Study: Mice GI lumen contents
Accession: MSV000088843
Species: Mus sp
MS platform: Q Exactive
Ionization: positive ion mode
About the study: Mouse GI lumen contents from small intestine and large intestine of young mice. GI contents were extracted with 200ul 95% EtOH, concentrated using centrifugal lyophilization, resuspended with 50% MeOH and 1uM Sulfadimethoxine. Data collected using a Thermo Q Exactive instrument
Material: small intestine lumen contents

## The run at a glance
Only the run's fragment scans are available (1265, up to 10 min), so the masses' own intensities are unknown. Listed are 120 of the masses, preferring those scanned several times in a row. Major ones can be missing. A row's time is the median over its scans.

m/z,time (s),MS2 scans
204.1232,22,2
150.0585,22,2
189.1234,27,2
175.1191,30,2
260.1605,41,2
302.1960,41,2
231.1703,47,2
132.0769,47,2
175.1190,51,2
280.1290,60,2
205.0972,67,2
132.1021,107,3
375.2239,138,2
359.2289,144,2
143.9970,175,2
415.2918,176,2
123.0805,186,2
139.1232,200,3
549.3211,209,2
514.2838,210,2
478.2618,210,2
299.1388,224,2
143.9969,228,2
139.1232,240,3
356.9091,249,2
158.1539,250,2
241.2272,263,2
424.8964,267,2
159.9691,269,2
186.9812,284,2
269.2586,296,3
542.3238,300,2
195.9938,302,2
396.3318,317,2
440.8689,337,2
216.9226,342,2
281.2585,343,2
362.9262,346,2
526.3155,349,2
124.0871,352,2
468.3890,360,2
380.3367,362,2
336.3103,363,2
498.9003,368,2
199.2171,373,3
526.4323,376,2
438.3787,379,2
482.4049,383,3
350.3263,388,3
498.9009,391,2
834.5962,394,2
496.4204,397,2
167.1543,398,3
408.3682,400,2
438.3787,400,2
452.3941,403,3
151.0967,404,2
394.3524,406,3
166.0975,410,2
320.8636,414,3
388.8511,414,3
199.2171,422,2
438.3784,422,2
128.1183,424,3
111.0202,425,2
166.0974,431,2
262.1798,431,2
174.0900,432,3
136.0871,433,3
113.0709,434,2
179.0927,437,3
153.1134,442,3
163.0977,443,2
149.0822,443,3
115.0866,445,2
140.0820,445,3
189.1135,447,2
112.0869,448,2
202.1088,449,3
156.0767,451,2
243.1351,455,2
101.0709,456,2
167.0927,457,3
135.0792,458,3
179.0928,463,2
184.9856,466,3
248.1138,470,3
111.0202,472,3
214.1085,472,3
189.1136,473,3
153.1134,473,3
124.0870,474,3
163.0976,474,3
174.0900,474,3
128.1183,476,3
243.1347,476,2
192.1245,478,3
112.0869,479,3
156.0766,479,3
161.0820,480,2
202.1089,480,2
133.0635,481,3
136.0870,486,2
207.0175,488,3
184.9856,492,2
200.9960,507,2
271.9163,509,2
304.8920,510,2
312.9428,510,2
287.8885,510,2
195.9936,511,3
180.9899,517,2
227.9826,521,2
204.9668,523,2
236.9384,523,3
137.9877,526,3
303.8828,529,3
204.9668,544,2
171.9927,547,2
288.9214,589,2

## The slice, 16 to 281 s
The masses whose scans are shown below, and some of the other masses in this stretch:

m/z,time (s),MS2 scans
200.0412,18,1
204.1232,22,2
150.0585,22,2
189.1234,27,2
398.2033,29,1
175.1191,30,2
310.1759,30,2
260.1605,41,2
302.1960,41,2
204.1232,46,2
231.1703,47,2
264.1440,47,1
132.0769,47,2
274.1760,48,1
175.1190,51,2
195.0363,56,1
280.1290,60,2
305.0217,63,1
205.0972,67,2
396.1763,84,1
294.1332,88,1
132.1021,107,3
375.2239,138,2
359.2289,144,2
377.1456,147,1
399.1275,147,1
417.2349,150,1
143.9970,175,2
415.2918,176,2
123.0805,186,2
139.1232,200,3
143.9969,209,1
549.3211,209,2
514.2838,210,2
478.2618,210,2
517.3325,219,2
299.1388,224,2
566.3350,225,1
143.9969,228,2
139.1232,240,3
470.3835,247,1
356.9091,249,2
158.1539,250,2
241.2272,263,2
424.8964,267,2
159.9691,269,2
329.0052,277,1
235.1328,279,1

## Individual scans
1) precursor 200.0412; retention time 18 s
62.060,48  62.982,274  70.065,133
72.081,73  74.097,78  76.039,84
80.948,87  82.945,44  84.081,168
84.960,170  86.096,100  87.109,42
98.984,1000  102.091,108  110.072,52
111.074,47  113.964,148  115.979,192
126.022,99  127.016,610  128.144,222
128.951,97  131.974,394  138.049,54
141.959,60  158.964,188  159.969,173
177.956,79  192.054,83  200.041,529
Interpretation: No confident match or formula.

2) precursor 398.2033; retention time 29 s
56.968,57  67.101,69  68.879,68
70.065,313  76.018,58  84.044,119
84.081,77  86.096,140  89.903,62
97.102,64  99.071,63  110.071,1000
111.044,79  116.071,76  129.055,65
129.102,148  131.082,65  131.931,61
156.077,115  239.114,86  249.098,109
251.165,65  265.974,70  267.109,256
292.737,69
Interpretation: Ion C17H28N5O6+, likely [M+H]+ of C17H27N5O6; structure open.
Assigned peaks:
- m/z 70.065 C4H8N+
- m/z 84.044 C4H6NO+
- m/z 84.081 C5H10N+
- m/z 86.096 C5H12N+
- m/z 97.102 C7H13+
- m/z 110.071 C5H8N3+
- m/z 111.044 C6H7O2+
- m/z 116.071 C5H10NO2+
- m/z 129.055 C6H9O3+
- m/z 129.102 C6H13N2O+
- m/z 131.082 C5H11N2O2+
- m/z 156.077 C6H10N3O2+
- m/z 239.114 C10H15N4O3+ (loss of C7H13NO3)
- m/z 249.098 C11H13N4O3+ (loss of C6H15NO3)
- m/z 267.109 C11H15N4O4+ (loss of C6H13NO2)
Chance of each structure for C17H27N5O6 [M+H]+:
- CCC(C)C(NC(=O)C(CCC(=O)O)NC(=O)C(N)Cc1cnc[nH]1)C(=O)O: 10%
- CC(C)CC(NC(=O)C(CCC(=O)O)NC(=O)C(N)Cc1cnc[nH]1)C(=O)O: 5%
- not listed: 85%

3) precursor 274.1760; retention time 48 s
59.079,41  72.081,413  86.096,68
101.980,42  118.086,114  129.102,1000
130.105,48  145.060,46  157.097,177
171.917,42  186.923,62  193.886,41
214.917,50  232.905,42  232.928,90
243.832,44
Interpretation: Best ion formula, uncertain: C12H24N3O4+. This ion alone may not settle the call.
Assigned peaks:
- m/z 72.081 C4H10N+
- m/z 86.096 C5H12N+ (loss of C7H12N2O4)
- m/z 118.086 C5H12NO2+ (loss of C7H12N2O2)
- m/z 129.102 C6H13N2O+ (loss of C6H11NO3)
- m/z 145.060 C5H9N2O3+ (loss of C7H15NO)
- m/z 157.097 C7H13N2O2+ (loss of C5H11NO2)

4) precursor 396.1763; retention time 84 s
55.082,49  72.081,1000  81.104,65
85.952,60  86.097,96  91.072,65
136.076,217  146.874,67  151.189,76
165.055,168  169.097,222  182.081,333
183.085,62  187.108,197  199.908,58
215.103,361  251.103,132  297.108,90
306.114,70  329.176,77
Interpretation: Best ion formula, uncertain: C18H26N3O7+. This spectrum alone may not be enough to confirm it.
Assigned peaks:
- m/z 72.081 C4H10N+
- m/z 86.097 C5H12N+
- m/z 136.076 C8H10NO+
- m/z 165.055 C9H9O3+
- m/z 169.097 C8H13N2O2+
- m/z 182.081 C9H12NO3+
- m/z 187.108 C8H15N2O3+
- m/z 215.103 C9H15N2O4+ (loss of C9H11NO3)
- m/z 251.103 C12H15N2O4+ (loss of C6H11NO3)
- m/z 297.108 C13H17N2O6+ (loss of C5H9NO)
Chance of each structure for C18H25N3O7 [M+H]+:
- Glu-Thr-Phe, CC(O)C(NC(=O)C(N)CCC(=O)O)C(=O)NC(Cc1ccccc1)C(=O)O: 26%
- not listed: 74%

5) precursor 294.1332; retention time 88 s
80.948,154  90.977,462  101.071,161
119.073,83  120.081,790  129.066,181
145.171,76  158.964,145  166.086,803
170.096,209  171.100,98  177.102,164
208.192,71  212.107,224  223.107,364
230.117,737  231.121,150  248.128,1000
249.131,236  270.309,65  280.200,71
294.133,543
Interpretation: Ion C15H20NO5+, likely [M+H]+ of C15H19NO5; structure open. Class: Carboxylic acids and derivatives.
Assigned peaks:
- m/z 120.081 C8H10N+ (loss of C7H10O5)
- m/z 166.086 C9H12NO2+ (loss of C6H8O3)
- m/z 170.096 C12H12N+ (loss of C3H8O5)
- m/z 212.107 C14H14NO+
- m/z 230.117 C14H16NO2+ (loss of CH2O2 + H2O)
- m/z 248.128 C14H18NO3+ (loss of CH2O2)
- m/z 294.133 precursor

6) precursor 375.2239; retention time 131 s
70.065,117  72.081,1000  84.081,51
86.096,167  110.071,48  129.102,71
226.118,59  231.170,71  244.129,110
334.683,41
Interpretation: Ion C16H31N4O6+, likely [M+H]+ of C16H30N4O6; structure open.
Assigned peaks:
- m/z 70.065 C4H8N+
- m/z 72.081 C4H10N+
- m/z 84.081 C5H10N+
- m/z 86.096 C5H12N+
- m/z 110.071 C5H8N3+
- m/z 129.102 C6H13N2O+
- m/z 226.118 C10H16N3O3+ (loss of C6H15NO3)
- m/z 231.170 C11H23N2O3+ (loss of C5H8N2O3)
- m/z 244.129 C10H18N3O4+ (loss of C6H13NO2)

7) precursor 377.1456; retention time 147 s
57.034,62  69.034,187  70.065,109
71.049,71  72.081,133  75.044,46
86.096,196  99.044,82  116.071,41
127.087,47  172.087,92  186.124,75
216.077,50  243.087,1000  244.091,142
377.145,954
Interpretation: Formula C17H20N4O6, ion [M+H]+. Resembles Riboflavin (Cc1cc2nc3c(=O)[nH]c(=O)nc-3n(CC(O)C(O)C(O)CO)c2cc1C) but not peak for peak; possibly an isomer. Belongs to Organoheterocyclic compounds > Pteridines and derivatives.
Assigned peaks:
- m/z 57.034 C3H5O+
- m/z 69.034 C4H5O+
- m/z 71.049 C4H7O+
- m/z 99.044 C5H7O2+
- m/z 172.087 C10H10N3+
- m/z 216.077 C11H10N3O2+ (loss of C6H11NO4)
- m/z 243.087 C12H11N4O2+ (loss of C5H10O4)
- m/z 377.145 precursor

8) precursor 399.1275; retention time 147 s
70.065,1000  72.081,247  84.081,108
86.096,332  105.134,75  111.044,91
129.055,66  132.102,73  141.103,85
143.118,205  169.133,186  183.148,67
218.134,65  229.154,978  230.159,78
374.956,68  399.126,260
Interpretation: Comes out with scan 7, and together they fit one molecule, C17H20N4O6, as [M+H]+ there and [M+Na]+ here. Tentatively Riboflavin, Cc1cc2nc3c(=O)[nH]c(=O)nc-3n(CC(O)C(O)C(O)CO)c2cc1C (C17H20N4O6, [M+Na]+). Class: Pteridines and derivatives. This ion alone may not settle the call.
Assigned peaks:
- m/z 70.065 C4H8N+
- m/z 72.081 C4H10N+
- m/z 84.081 C5H10N+
- m/z 86.096 C5H12N+
- m/z 111.044 C6H7O2+
- m/z 129.055 C6H9O3+
- m/z 132.102 C6H14NO2+
- m/z 141.103 C7H13N2O+
- m/z 143.118 C7H15N2O+
- m/z 169.133 C9H17N2O+
- m/z 399.126 precursor

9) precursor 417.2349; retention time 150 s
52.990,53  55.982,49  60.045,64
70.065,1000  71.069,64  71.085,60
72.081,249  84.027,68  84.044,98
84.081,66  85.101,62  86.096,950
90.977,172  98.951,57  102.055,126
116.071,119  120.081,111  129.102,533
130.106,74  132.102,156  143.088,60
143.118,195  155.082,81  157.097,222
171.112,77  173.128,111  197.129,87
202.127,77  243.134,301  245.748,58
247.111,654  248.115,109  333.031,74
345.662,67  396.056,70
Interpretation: Ion C18H33N4O7+, likely [M+H]+ of C18H32N4O7; structure open.
Assigned peaks:
- m/z 60.045 C2H6NO+
- m/z 70.065 C4H8N+
- m/z 71.085 C5H11+
- m/z 72.081 C4H10N+
- m/z 84.044 C4H6NO+
- m/z 84.081 C5H10N+
- m/z 85.101 C6H13+
- m/z 86.096 C5H12N+
- m/z 102.055 C4H8NO2+
- m/z 116.071 C5H10NO2+
- m/z 120.081 C8H10N+
- m/z 129.102 C6H13N2O+
- m/z 132.102 C6H14NO2+
- m/z 143.118 C7H15N2O+
- m/z 155.082 C7H11N2O2+
- m/z 157.097 C7H13N2O2+
- m/z 171.112 C8H15N2O2+
- m/z 173.128 C8H17N2O2+
- m/z 197.129 C10H17N2O2+
- m/z 243.134 C11H19N2O4+ (loss of C7H14N2O3)

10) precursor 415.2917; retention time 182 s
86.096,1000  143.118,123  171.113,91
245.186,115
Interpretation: [M+H]+ of C20H38N4O5; a weak lead is CC(C)CC(NC(=O)C(CC(C)C)NC(=O)C(NC(=O)C(C)N)C(C)C)C(=O)O or something close to it. Class: Polypeptides.
Assigned peaks:
- m/z 86.096 C5H12N+
- m/z 143.118 C7H15N2O+
- m/z 171.113 C8H15N2O2+
- m/z 245.186 C12H25N2O3+ (loss of C8H14N2O2)

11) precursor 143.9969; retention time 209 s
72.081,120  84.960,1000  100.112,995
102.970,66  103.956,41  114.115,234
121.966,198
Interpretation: Likely inorganic or metal-containing ion. A better scan would help confirm this.

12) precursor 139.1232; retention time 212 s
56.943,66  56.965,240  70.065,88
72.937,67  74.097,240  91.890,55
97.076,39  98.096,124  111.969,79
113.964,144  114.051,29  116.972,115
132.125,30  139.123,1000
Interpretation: Best ion formula, uncertain: C8H15N2+. This spectrum alone may not be enough to confirm it.

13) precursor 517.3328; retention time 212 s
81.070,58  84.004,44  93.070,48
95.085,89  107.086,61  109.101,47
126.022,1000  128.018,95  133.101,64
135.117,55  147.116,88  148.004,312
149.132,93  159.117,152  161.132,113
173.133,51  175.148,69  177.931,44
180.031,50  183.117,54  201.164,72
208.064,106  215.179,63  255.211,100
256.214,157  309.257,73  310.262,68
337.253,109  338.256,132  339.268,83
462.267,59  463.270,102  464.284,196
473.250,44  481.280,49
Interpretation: Low-mass fragments fit 161.132 C12H17+, 159.117 C12H15+, 149.132 C11H17+, 147.116 C11H15+, 135.117 C10H15+, 133.101 C10H13+, 107.086 C8H11+, 95.085 C7H11+, 81.070 C6H9+.

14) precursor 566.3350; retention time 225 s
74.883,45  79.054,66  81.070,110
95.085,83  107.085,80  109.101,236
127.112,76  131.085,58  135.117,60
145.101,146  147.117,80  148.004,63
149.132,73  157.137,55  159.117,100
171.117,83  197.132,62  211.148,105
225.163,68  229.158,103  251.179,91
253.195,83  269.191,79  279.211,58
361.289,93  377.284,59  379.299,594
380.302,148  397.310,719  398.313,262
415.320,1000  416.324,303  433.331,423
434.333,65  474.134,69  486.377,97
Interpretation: Best ion formula, uncertain: C27H52NO9S+.

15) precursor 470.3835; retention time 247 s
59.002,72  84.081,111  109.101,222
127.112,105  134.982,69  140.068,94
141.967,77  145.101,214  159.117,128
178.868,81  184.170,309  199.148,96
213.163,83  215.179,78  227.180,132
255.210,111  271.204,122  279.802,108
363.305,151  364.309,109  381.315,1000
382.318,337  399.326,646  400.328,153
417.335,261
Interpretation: Best ion formula, uncertain: C27H52NO5+.
Assigned peaks:
- m/z 109.101 C8H13+
- m/z 127.112 C8H15O+
- m/z 145.101 C11H13+
- m/z 159.117 C12H15+
- m/z 184.170 C11H22NO+
- m/z 199.148 C15H19+
- m/z 213.163 C16H21+
- m/z 215.179 C16H23+
- m/z 227.180 C17H23+
- m/z 255.210 C19H27+
- m/z 381.315 C27H41O+
- m/z 399.326 C27H43O2+
- m/z 417.335 C27H45O3+ (loss of 2 H2O + NH3)

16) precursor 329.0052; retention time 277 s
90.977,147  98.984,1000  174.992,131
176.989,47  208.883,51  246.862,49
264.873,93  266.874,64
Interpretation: Likely inorganic or metal-containing ion.

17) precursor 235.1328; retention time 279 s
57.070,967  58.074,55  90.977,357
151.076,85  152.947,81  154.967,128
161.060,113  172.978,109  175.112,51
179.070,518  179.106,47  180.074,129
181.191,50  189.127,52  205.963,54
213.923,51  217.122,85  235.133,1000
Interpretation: Ion C14H19O3+, likely [M+H]+ of C14H18O3; structure open.
Assigned peaks:
- m/z 57.070 C4H9+ (loss of C10H10O3)
- m/z 151.076 C9H11O2+ (loss of C5H8O)
- m/z 161.060 C10H9O2+ (loss of C4H10O)
- m/z 175.112 C12H15O+ (loss of C2H4O2)
- m/z 179.070 C10H11O3+ (loss of C4H8)
- m/z 189.127 C13H17O+ (loss of CH2O2)
- m/z 217.122 C14H17O2+ (loss of H2O)
- m/z 235.133 precursor
Chance of each structure for C14H18O3 [M+H]+:
- 7-tert-butyl-5,8-dihydroxy-3,4-dihydro-2H-naphthalen-1-one, CC(C)(C)c1cc(O)c2c(c1O)C(=O)CCC2: 9%
- 1-(3-acetyl-5-tert-butyl-2-hydroxyphenyl)ethanone, CC(=O)c1cc(C(C)(C)C)cc(C(C)=O)c1O: 4%
- CC(C)(C)c1cc(C(=O)O)c(O)c2c1CCC2: 4%
- not listed: 83%

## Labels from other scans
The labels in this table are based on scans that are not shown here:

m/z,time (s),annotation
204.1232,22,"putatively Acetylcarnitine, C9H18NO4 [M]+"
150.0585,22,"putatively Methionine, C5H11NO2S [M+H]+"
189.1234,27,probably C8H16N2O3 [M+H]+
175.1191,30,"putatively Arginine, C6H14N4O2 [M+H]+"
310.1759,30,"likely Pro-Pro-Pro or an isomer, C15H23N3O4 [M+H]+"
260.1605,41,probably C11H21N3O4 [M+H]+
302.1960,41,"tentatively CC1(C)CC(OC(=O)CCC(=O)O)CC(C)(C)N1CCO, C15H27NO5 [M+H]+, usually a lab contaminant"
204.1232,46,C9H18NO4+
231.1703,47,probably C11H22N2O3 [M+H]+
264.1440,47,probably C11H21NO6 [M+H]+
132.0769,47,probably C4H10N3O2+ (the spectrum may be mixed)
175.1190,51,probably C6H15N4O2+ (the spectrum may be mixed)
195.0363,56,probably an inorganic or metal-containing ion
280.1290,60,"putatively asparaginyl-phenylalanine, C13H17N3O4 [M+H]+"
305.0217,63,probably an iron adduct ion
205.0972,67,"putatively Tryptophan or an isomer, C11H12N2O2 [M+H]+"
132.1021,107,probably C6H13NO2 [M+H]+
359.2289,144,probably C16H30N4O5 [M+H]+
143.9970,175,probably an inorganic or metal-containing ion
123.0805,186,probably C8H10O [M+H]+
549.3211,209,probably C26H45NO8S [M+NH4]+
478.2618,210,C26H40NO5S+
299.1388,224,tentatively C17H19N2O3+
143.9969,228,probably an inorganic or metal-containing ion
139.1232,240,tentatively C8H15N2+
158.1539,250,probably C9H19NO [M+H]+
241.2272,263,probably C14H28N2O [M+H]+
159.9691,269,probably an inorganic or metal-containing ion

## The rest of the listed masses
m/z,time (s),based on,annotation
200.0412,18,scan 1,unknown
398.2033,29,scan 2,probably C17H27N5O6 [M+H]+
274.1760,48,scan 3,tentatively C12H24N3O4+
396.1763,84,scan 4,tentatively C18H26N3O7+
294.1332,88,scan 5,probably C15H19NO5 [M+H]+
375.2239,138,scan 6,probably C16H30N4O6 [M+H]+
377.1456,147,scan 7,"tentatively Riboflavin or an isomer, C17H20N4O6 [M+H]+"
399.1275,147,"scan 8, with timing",probably [M+Na]+ of the molecule that gives 377.1456 (tentatively Riboflavin or an isomer)
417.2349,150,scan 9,probably C18H32N4O7 [M+H]+
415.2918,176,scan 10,"tentatively CC(C)CC(NC(=O)C(CC(C)C)NC(=O)C(NC(=O)C(C)N)C(C)C)C(=O)O or an isomer, C20H38N4O5 [M+H]+"
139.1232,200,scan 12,tentatively C8H15N2+
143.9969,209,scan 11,probably an inorganic or metal-containing ion
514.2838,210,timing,probably [M+H-H2O]+ of the molecule that gives 549.3211 (C26H45NO8S)
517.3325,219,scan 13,unknown
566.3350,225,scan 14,tentatively C27H52NO9S+
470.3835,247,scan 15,tentatively C27H52NO5+
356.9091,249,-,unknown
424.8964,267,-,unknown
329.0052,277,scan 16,probably an inorganic or metal-containing ion
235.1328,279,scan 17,probably C14H18O3 [M+H]+

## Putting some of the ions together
- At 147 s, 2 masses probably come from one molecule, tentatively Riboflavin or an isomer (C17H20N4O6): 377.1456 [M+H]+ and 399.1275 [M+Na]+.
- At 209 s, 2 masses probably come from one molecule, C26H45NO8S: 549.3211 [M+NH4]+ and 514.2838 [M+H-H2O]+.